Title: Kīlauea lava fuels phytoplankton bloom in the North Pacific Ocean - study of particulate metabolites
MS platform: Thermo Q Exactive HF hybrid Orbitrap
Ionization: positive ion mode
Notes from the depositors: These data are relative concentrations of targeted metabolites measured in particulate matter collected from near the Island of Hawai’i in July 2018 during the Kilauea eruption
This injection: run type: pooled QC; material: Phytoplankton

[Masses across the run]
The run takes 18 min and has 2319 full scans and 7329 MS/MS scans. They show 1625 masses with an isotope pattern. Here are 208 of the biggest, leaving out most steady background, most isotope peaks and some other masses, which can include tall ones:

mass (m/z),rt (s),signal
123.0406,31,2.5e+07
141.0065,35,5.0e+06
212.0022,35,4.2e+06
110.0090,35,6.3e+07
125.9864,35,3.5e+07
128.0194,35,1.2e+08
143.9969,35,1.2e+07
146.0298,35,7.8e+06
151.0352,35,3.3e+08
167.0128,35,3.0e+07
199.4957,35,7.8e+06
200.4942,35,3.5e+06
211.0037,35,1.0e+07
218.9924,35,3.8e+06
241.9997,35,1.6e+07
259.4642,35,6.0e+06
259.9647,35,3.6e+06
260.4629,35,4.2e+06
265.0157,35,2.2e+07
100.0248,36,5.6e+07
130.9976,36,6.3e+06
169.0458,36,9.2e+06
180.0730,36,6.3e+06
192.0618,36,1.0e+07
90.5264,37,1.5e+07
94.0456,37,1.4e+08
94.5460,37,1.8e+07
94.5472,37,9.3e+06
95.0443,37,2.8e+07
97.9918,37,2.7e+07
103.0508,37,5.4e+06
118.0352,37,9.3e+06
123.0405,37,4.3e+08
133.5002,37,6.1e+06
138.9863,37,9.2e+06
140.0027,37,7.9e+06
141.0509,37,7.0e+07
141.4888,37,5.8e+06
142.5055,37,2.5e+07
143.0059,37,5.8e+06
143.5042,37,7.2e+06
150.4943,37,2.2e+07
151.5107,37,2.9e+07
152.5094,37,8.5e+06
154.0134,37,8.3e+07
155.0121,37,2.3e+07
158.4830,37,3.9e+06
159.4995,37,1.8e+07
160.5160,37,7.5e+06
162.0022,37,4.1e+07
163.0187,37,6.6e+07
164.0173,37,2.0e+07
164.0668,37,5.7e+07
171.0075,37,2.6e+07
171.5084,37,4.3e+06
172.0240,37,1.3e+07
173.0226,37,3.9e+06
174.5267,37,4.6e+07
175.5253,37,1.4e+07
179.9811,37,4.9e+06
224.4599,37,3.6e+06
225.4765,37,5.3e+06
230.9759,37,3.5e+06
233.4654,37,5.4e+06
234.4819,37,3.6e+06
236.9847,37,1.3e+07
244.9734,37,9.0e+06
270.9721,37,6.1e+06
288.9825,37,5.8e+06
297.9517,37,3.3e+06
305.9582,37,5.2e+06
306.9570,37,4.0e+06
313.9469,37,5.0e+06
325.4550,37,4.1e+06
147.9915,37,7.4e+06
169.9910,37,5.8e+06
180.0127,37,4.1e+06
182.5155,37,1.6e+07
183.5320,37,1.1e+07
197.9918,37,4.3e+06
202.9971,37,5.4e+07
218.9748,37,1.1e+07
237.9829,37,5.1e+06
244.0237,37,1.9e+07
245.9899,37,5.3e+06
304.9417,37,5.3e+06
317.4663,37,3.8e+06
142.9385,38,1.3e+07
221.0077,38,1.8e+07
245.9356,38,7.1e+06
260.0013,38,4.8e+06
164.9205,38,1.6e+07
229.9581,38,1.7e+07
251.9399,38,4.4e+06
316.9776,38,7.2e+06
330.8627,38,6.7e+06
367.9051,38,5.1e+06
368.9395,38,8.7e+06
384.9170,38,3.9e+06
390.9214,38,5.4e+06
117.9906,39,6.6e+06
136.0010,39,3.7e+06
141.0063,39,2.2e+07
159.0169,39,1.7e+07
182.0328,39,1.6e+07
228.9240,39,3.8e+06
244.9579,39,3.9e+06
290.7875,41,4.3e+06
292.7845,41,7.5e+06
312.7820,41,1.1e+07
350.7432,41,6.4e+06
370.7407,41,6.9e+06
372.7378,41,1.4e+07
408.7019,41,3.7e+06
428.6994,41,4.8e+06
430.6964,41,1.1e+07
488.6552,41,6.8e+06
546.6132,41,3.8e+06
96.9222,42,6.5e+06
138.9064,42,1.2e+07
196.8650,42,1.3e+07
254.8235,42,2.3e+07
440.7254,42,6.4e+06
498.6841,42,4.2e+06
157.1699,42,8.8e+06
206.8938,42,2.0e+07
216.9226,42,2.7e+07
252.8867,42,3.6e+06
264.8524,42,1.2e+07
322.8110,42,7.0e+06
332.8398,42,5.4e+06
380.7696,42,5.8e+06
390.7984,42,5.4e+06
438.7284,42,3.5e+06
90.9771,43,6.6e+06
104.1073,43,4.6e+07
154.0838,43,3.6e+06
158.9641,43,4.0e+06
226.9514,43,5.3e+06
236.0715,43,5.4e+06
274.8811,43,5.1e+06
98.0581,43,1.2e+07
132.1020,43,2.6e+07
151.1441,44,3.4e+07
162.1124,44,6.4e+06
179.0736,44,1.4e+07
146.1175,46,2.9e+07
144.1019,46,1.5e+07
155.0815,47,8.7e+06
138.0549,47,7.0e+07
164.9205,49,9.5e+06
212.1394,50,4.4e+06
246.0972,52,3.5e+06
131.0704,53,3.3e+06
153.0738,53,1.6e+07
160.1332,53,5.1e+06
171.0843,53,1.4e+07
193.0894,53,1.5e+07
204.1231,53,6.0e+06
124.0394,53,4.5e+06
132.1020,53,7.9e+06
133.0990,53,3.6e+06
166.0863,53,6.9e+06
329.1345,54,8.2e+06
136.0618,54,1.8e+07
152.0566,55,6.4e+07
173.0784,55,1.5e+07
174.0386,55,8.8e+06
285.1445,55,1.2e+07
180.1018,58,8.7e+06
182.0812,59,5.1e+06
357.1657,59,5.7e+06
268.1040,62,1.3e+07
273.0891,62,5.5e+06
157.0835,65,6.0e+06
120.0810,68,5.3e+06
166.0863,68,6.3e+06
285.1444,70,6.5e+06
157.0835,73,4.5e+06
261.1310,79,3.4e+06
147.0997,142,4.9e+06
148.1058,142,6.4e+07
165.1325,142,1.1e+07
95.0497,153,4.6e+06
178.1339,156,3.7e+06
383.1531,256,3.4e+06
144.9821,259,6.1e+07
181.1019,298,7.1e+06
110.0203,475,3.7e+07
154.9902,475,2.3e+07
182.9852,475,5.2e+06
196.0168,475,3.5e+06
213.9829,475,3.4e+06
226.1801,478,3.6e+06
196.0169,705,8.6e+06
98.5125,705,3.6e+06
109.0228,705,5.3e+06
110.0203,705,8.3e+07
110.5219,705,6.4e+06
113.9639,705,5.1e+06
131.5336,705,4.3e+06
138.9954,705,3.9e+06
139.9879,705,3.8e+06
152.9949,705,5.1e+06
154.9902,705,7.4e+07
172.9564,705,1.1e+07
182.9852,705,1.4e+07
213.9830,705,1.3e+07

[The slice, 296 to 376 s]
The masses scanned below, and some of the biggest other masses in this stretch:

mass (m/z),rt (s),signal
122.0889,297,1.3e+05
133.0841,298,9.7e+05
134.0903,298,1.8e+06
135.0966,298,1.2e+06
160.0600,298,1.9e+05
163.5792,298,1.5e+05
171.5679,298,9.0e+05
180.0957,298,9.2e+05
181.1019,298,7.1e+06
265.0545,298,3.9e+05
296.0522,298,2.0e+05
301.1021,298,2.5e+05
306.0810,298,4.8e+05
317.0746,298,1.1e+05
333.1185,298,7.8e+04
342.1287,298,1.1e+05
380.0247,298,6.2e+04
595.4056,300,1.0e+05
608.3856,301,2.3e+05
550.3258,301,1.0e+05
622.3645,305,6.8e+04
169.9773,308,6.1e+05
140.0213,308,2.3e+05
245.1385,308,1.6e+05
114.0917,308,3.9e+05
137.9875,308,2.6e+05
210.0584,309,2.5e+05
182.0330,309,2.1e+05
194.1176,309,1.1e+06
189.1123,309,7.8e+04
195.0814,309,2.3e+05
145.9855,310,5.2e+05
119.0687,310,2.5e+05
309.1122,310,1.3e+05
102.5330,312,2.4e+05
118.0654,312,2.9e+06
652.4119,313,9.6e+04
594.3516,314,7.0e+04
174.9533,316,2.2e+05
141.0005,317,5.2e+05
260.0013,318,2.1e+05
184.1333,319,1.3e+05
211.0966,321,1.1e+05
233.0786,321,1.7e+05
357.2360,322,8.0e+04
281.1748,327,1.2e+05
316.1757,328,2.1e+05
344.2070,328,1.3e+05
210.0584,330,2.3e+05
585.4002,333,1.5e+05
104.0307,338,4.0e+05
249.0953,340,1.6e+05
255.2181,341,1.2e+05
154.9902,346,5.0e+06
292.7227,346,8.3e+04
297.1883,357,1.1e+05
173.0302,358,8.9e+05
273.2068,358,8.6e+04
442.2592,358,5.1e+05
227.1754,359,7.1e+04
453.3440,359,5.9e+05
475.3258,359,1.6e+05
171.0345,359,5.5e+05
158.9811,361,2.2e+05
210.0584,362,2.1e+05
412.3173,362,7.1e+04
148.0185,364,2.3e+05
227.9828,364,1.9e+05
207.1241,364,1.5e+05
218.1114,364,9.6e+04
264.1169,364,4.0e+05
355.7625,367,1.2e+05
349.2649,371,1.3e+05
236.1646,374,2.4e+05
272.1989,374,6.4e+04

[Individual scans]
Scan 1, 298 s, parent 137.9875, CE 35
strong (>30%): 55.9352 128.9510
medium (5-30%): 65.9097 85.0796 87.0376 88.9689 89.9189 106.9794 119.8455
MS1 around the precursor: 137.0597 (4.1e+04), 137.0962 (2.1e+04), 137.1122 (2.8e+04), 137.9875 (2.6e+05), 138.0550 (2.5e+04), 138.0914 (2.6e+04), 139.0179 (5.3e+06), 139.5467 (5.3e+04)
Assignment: Likely inorganic or metal-containing ion. Estimated probability 0.80.

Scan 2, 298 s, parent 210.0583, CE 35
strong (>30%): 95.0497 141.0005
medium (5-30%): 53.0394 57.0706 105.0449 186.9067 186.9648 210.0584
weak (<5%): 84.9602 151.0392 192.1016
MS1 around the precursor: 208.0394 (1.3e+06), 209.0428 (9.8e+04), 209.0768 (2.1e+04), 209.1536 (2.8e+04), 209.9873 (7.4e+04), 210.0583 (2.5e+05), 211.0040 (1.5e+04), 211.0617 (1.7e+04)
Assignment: The ion is C10H12NO2S+. Estimated probability 0.98.
Peak assignments:
  53.0394 C4H5+
  57.0706 C4H9+
  95.0497 C6H7O+
  141.0005 C6H5O2S+ (loss of C4H7N)
  210.0584 C10H12NO2S+ precursor

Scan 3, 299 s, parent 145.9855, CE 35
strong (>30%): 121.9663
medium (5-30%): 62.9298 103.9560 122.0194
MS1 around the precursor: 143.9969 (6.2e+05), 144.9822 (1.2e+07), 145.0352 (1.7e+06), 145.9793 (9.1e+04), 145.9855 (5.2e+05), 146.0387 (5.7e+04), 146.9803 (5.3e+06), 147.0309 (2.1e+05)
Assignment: Likely inorganic or metal-containing ion. Estimated probability 0.80.

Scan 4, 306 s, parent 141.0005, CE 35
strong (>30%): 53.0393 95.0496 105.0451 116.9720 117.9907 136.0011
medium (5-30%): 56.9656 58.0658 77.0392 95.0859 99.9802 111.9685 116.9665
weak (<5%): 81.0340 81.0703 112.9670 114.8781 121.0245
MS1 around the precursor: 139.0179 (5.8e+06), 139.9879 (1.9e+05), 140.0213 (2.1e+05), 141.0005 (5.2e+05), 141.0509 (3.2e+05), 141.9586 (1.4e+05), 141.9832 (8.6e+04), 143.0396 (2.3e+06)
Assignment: The ion is C6H5O2S+. May be an in-source fragment. Much of the strong signal is not assigned to this ion.

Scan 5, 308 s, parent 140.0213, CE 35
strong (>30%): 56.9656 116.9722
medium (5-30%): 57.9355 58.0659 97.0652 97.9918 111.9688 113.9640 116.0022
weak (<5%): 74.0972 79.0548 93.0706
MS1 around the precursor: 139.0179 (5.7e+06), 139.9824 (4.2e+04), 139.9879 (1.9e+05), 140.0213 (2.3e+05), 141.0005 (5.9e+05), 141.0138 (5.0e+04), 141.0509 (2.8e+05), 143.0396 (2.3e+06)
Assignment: Likely inorganic or metal-containing ion. Estimated probability 0.80. The spectrum may be mixed.

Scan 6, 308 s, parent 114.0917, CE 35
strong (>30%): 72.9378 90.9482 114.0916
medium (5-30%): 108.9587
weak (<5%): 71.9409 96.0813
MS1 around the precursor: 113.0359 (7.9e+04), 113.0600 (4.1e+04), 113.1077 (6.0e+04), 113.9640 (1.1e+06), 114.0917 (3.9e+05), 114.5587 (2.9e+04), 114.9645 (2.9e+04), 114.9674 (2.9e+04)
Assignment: Ion formula probably C6H12NO+. Much of the strong signal is not assigned to this ion. The spectrum may be mixed.

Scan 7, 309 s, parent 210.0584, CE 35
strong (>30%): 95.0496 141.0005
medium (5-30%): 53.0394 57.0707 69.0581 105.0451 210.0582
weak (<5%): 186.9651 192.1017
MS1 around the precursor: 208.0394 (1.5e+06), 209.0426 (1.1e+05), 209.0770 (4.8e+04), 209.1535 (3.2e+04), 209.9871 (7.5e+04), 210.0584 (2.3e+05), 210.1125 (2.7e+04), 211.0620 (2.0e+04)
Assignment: The ion is C10H12NO2S+. Estimated probability 0.98.
Peak assignments:
  53.0394 C4H5+
  57.0707 C4H9+
  95.0496 C6H7O+
  141.0005 C6H5O2S+ (loss of C4H7N)
  210.0582 C10H12NO2S+ precursor

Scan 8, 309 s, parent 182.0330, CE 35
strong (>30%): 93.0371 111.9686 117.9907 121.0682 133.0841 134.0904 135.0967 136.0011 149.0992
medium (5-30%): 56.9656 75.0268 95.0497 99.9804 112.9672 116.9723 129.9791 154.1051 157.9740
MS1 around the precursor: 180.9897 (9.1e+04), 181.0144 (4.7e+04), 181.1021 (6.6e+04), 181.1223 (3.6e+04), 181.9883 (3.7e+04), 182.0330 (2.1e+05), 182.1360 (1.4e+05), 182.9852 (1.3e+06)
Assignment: No formula scored well. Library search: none.

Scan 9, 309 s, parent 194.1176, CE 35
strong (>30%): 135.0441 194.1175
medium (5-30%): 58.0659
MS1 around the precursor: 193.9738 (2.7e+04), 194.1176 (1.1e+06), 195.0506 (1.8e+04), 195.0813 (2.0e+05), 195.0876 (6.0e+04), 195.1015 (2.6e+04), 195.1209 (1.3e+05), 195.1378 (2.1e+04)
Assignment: The ion is C11H16NO2+. Estimated probability 0.97.
Peak assignments:
  58.0659 C3H8N+
  135.0441 C8H7O2+ (loss of C3H9N)
  194.1175 C11H16NO2+ precursor
Possible structures for C11H15NO2 [M+H]+ (probability):
  1,3-Benzodioxolylbutanamine, CCC(N)Cc1ccc2c(c1)OCO2, p=0.12
  3-[[ethyl(methyl)amino]methyl]benzoic acid, CCN(C)Cc1cccc(C(=O)O)c1, p=0.05
  not listed, p=0.83

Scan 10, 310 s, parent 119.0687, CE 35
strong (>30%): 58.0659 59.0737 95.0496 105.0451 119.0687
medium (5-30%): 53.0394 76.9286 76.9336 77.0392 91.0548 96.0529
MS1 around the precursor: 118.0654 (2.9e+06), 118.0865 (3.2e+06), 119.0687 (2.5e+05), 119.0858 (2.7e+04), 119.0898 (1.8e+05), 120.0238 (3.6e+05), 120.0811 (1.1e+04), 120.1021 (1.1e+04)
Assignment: Ion formula probably C8H8N+. What was isolated is the M+1 isotope of that ion.

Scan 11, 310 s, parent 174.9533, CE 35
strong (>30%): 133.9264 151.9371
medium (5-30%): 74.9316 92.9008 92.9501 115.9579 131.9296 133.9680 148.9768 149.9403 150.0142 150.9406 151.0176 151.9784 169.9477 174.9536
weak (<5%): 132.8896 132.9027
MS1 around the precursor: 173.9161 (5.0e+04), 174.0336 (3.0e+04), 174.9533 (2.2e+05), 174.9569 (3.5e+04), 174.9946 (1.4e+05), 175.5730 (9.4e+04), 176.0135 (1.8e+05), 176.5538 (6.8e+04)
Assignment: Likely inorganic or metal-containing ion. Estimated probability 0.80. The spectrum may be mixed.

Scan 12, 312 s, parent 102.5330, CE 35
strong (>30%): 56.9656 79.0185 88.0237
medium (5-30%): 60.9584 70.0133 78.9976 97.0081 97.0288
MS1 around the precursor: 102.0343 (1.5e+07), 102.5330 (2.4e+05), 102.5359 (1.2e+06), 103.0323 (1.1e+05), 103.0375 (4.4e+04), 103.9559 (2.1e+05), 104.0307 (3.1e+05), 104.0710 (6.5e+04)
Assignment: No formula scored well. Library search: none. The spectrum may be mixed.

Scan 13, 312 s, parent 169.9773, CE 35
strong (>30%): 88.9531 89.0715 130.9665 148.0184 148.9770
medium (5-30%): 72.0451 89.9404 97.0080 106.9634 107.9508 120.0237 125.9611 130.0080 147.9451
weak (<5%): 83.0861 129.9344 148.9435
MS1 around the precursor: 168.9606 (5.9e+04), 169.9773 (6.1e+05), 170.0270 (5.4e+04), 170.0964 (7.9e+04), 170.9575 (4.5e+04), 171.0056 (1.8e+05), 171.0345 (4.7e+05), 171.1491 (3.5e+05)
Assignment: Likely inorganic or metal-containing ion. Estimated probability 0.80.

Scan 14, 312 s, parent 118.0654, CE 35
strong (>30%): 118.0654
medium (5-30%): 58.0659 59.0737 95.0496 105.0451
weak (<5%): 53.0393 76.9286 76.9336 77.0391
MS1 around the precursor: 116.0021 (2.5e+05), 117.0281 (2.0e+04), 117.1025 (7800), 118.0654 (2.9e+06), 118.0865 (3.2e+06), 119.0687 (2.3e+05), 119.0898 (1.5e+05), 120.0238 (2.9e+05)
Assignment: The ion is C8H8N+. The spectrum may be mixed.

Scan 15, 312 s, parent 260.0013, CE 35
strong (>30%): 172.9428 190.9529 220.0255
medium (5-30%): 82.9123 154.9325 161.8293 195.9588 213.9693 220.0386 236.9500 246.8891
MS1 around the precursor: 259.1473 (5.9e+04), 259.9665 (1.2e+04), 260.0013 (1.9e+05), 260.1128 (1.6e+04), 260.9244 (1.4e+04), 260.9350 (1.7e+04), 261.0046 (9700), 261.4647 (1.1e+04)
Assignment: Likely inorganic or metal-containing ion. Estimated probability 0.65.

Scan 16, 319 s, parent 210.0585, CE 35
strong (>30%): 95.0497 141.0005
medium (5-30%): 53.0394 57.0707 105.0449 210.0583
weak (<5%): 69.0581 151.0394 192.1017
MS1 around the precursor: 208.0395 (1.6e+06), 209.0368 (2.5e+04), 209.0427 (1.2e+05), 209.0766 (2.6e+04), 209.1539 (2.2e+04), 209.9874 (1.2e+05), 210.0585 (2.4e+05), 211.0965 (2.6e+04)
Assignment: The ion is C10H12NO2S+. Estimated probability 0.98. Class: Benzene and substituted derivatives.
Peak assignments:
  53.0394 C4H5+
  57.0707 C4H9+
  95.0497 C6H7O+
  141.0005 C6H5O2S+ (loss of C4H7N)
  210.0583 C10H12NO2S+ precursor

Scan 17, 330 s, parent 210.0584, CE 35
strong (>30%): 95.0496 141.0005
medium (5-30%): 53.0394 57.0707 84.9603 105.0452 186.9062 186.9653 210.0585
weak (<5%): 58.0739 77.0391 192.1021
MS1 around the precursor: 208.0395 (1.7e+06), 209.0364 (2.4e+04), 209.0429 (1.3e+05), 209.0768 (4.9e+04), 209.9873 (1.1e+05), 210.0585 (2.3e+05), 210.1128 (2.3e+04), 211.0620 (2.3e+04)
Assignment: The ion is C10H12NO2S+. Estimated probability 0.98. Class: Benzene and substituted derivatives.
Peak assignments:
  53.0394 C4H5+
  57.0707 C4H9+
  95.0496 C6H7O+
  141.0005 C6H5O2S+ (loss of C4H7N)
  210.0585 C10H12NO2S+ precursor

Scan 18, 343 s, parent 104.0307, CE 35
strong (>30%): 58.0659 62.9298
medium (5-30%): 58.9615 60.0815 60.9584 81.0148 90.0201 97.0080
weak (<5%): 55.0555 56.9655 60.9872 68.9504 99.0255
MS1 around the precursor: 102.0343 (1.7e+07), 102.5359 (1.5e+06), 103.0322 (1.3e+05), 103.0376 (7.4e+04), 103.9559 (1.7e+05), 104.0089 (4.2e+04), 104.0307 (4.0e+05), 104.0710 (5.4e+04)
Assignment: No formula scored well. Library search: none.

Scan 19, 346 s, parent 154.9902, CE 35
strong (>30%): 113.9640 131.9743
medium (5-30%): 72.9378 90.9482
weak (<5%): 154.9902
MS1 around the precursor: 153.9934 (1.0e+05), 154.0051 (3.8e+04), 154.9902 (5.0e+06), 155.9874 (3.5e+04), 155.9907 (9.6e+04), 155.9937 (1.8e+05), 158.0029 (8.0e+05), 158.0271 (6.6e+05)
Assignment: Likely inorganic or metal-containing ion. Estimated probability 0.80.

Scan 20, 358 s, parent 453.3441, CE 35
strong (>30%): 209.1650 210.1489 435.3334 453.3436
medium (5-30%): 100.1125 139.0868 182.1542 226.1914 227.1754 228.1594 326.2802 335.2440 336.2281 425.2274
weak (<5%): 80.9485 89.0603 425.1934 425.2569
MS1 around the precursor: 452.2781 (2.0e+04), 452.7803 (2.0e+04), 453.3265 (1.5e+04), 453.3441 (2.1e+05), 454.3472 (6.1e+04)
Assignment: The ion is C24H45N4O4+. Estimated probability 1.00.
Peak assignments:
  100.1125 C6H14N+
  139.0868 C7H11N2O+
  182.1542 C11H20NO+
  209.1650 C12H21N2O+
  210.1489 C12H20NO2+
  226.1914 C12H24N3O+
  227.1754 C12H23N2O2+
  228.1594 C12H22NO3+
  326.2802 C18H36N3O2+
  335.2440 C18H31N4O2+
  336.2281 C18H30N3O3+
  435.3334 C24H43N4O3+ (loss of H2O)
  453.3436 C24H45N4O4+ precursor

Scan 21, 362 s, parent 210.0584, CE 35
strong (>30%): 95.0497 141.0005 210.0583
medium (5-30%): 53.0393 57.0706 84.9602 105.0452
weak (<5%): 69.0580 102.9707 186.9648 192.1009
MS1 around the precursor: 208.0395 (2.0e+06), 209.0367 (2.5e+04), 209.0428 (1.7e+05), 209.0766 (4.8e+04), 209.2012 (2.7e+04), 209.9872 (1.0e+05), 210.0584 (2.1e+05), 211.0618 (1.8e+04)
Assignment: The ion is C10H12NO2S+. Estimated probability 0.98.
Peak assignments:
  53.0393 C4H5+
  57.0706 C4H9+
  95.0497 C6H7O+
  141.0005 C6H5O2S+ (loss of C4H7N)
  210.0583 C10H12NO2S+ precursor

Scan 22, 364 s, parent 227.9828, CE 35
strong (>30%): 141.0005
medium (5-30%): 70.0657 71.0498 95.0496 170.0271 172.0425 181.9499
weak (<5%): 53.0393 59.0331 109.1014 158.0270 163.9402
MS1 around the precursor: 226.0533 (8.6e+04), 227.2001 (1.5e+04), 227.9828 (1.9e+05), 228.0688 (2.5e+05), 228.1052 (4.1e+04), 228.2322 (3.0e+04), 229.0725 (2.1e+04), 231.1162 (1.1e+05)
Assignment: No formula scored well. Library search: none. The spectrum may be mixed.

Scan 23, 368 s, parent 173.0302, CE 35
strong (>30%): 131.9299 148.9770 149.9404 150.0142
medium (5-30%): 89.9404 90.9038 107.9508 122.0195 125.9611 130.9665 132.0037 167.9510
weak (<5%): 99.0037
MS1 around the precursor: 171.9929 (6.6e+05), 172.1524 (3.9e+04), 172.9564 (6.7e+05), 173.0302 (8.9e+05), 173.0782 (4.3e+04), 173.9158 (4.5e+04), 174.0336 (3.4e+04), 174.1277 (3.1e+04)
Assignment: Likely inorganic or metal-containing ion. A better scan would help confirm this. Estimated probability 0.78.

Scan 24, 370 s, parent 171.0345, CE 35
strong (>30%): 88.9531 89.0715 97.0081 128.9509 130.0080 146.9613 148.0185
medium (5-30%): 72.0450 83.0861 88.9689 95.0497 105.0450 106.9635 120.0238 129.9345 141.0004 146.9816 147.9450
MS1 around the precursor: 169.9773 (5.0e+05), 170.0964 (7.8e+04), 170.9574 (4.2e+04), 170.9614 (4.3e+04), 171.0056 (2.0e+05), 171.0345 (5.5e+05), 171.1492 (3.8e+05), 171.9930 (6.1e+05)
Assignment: No formula scored well. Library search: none. The spectrum may be mixed.

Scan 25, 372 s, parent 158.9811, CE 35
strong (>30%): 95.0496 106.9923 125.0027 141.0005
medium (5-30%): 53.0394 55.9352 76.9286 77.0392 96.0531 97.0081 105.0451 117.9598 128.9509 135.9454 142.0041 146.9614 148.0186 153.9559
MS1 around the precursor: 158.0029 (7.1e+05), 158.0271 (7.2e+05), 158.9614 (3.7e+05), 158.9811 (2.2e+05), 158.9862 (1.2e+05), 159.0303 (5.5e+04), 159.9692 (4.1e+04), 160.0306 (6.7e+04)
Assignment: No formula scored well. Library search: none. The spectrum may be mixed.

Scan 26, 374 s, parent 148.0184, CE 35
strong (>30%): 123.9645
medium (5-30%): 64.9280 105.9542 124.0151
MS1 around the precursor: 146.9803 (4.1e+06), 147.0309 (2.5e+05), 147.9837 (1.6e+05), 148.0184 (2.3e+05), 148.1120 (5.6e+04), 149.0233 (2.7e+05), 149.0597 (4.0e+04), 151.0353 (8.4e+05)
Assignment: Likely inorganic or metal-containing ion. Estimated probability 0.80. The spectrum may be mixed.

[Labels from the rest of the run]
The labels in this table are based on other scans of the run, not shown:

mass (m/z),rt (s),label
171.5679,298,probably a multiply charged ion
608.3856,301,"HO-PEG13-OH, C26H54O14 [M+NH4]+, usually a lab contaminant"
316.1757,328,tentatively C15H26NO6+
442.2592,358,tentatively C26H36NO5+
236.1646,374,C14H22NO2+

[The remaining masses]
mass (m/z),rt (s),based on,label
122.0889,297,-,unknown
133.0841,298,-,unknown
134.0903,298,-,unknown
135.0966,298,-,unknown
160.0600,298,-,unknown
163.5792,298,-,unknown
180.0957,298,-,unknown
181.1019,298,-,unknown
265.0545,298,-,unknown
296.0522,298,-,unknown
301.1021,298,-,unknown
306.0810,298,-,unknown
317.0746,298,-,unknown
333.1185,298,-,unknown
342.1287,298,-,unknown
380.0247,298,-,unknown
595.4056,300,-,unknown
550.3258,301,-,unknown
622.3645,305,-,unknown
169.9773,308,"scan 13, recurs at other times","probably an inorganic or metal-containing ion (perhaps background, or a peak's tail)"
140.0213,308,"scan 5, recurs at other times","probably an inorganic or metal-containing ion (perhaps background, or a peak's tail)"
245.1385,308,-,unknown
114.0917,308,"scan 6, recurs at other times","tentatively C6H12NO+ (the spectrum may be mixed) (perhaps background, or a peak's tail)"
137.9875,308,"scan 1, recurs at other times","probably an inorganic or metal-containing ion (perhaps background, or a peak's tail)"
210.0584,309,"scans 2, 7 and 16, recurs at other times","C10H12NO2S+ (perhaps background, or a peak's tail)"
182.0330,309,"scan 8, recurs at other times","unknown (perhaps background, or a peak's tail)"
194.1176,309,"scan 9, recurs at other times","C11H16NO2+ (perhaps background, or a peak's tail)"
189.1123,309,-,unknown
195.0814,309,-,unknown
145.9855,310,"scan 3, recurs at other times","probably an inorganic or metal-containing ion (perhaps background, or a peak's tail)"
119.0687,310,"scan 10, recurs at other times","perhaps an isotope peak of C8H8N+ (perhaps background, or a peak's tail)"
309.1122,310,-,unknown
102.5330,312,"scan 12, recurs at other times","unknown (perhaps background, or a peak's tail)"
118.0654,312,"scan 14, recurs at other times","probably C8H8N+ (the spectrum may be mixed) (perhaps background, or a peak's tail)"
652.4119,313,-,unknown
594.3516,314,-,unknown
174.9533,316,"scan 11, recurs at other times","probably an inorganic or metal-containing ion (perhaps background, or a peak's tail)"
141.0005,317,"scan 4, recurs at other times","probably C6H5O2S+ (the spectrum may be mixed) (perhaps background, or a peak's tail)"
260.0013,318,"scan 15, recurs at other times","probably an inorganic or metal-containing ion (perhaps background, or a peak's tail)"
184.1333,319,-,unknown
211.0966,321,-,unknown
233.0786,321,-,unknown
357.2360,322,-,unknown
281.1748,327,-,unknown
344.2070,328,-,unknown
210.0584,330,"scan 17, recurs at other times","C10H12NO2S+ (perhaps background, or a peak's tail)"
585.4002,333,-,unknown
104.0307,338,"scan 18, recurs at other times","unknown (perhaps background, or a peak's tail)"
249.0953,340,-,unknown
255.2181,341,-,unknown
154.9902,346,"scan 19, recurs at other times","probably an inorganic or metal-containing ion (perhaps background, or a peak's tail)"
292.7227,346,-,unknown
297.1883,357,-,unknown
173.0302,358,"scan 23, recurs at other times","probably an inorganic or metal-containing ion (perhaps background, or a peak's tail)"
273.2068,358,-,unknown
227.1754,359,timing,probably an in-source fragment of the molecule that gives 453.3440 (C24H45N4O4+)
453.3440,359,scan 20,C24H45N4O4+
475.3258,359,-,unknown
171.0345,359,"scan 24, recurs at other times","unknown (perhaps background, or a peak's tail)"
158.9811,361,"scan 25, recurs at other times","unknown (perhaps background, or a peak's tail)"
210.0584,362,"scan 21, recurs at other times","C10H12NO2S+ (perhaps background, or a peak's tail)"
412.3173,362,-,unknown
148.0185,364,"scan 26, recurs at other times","probably an inorganic or metal-containing ion (perhaps background, or a peak's tail)"
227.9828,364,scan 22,unknown
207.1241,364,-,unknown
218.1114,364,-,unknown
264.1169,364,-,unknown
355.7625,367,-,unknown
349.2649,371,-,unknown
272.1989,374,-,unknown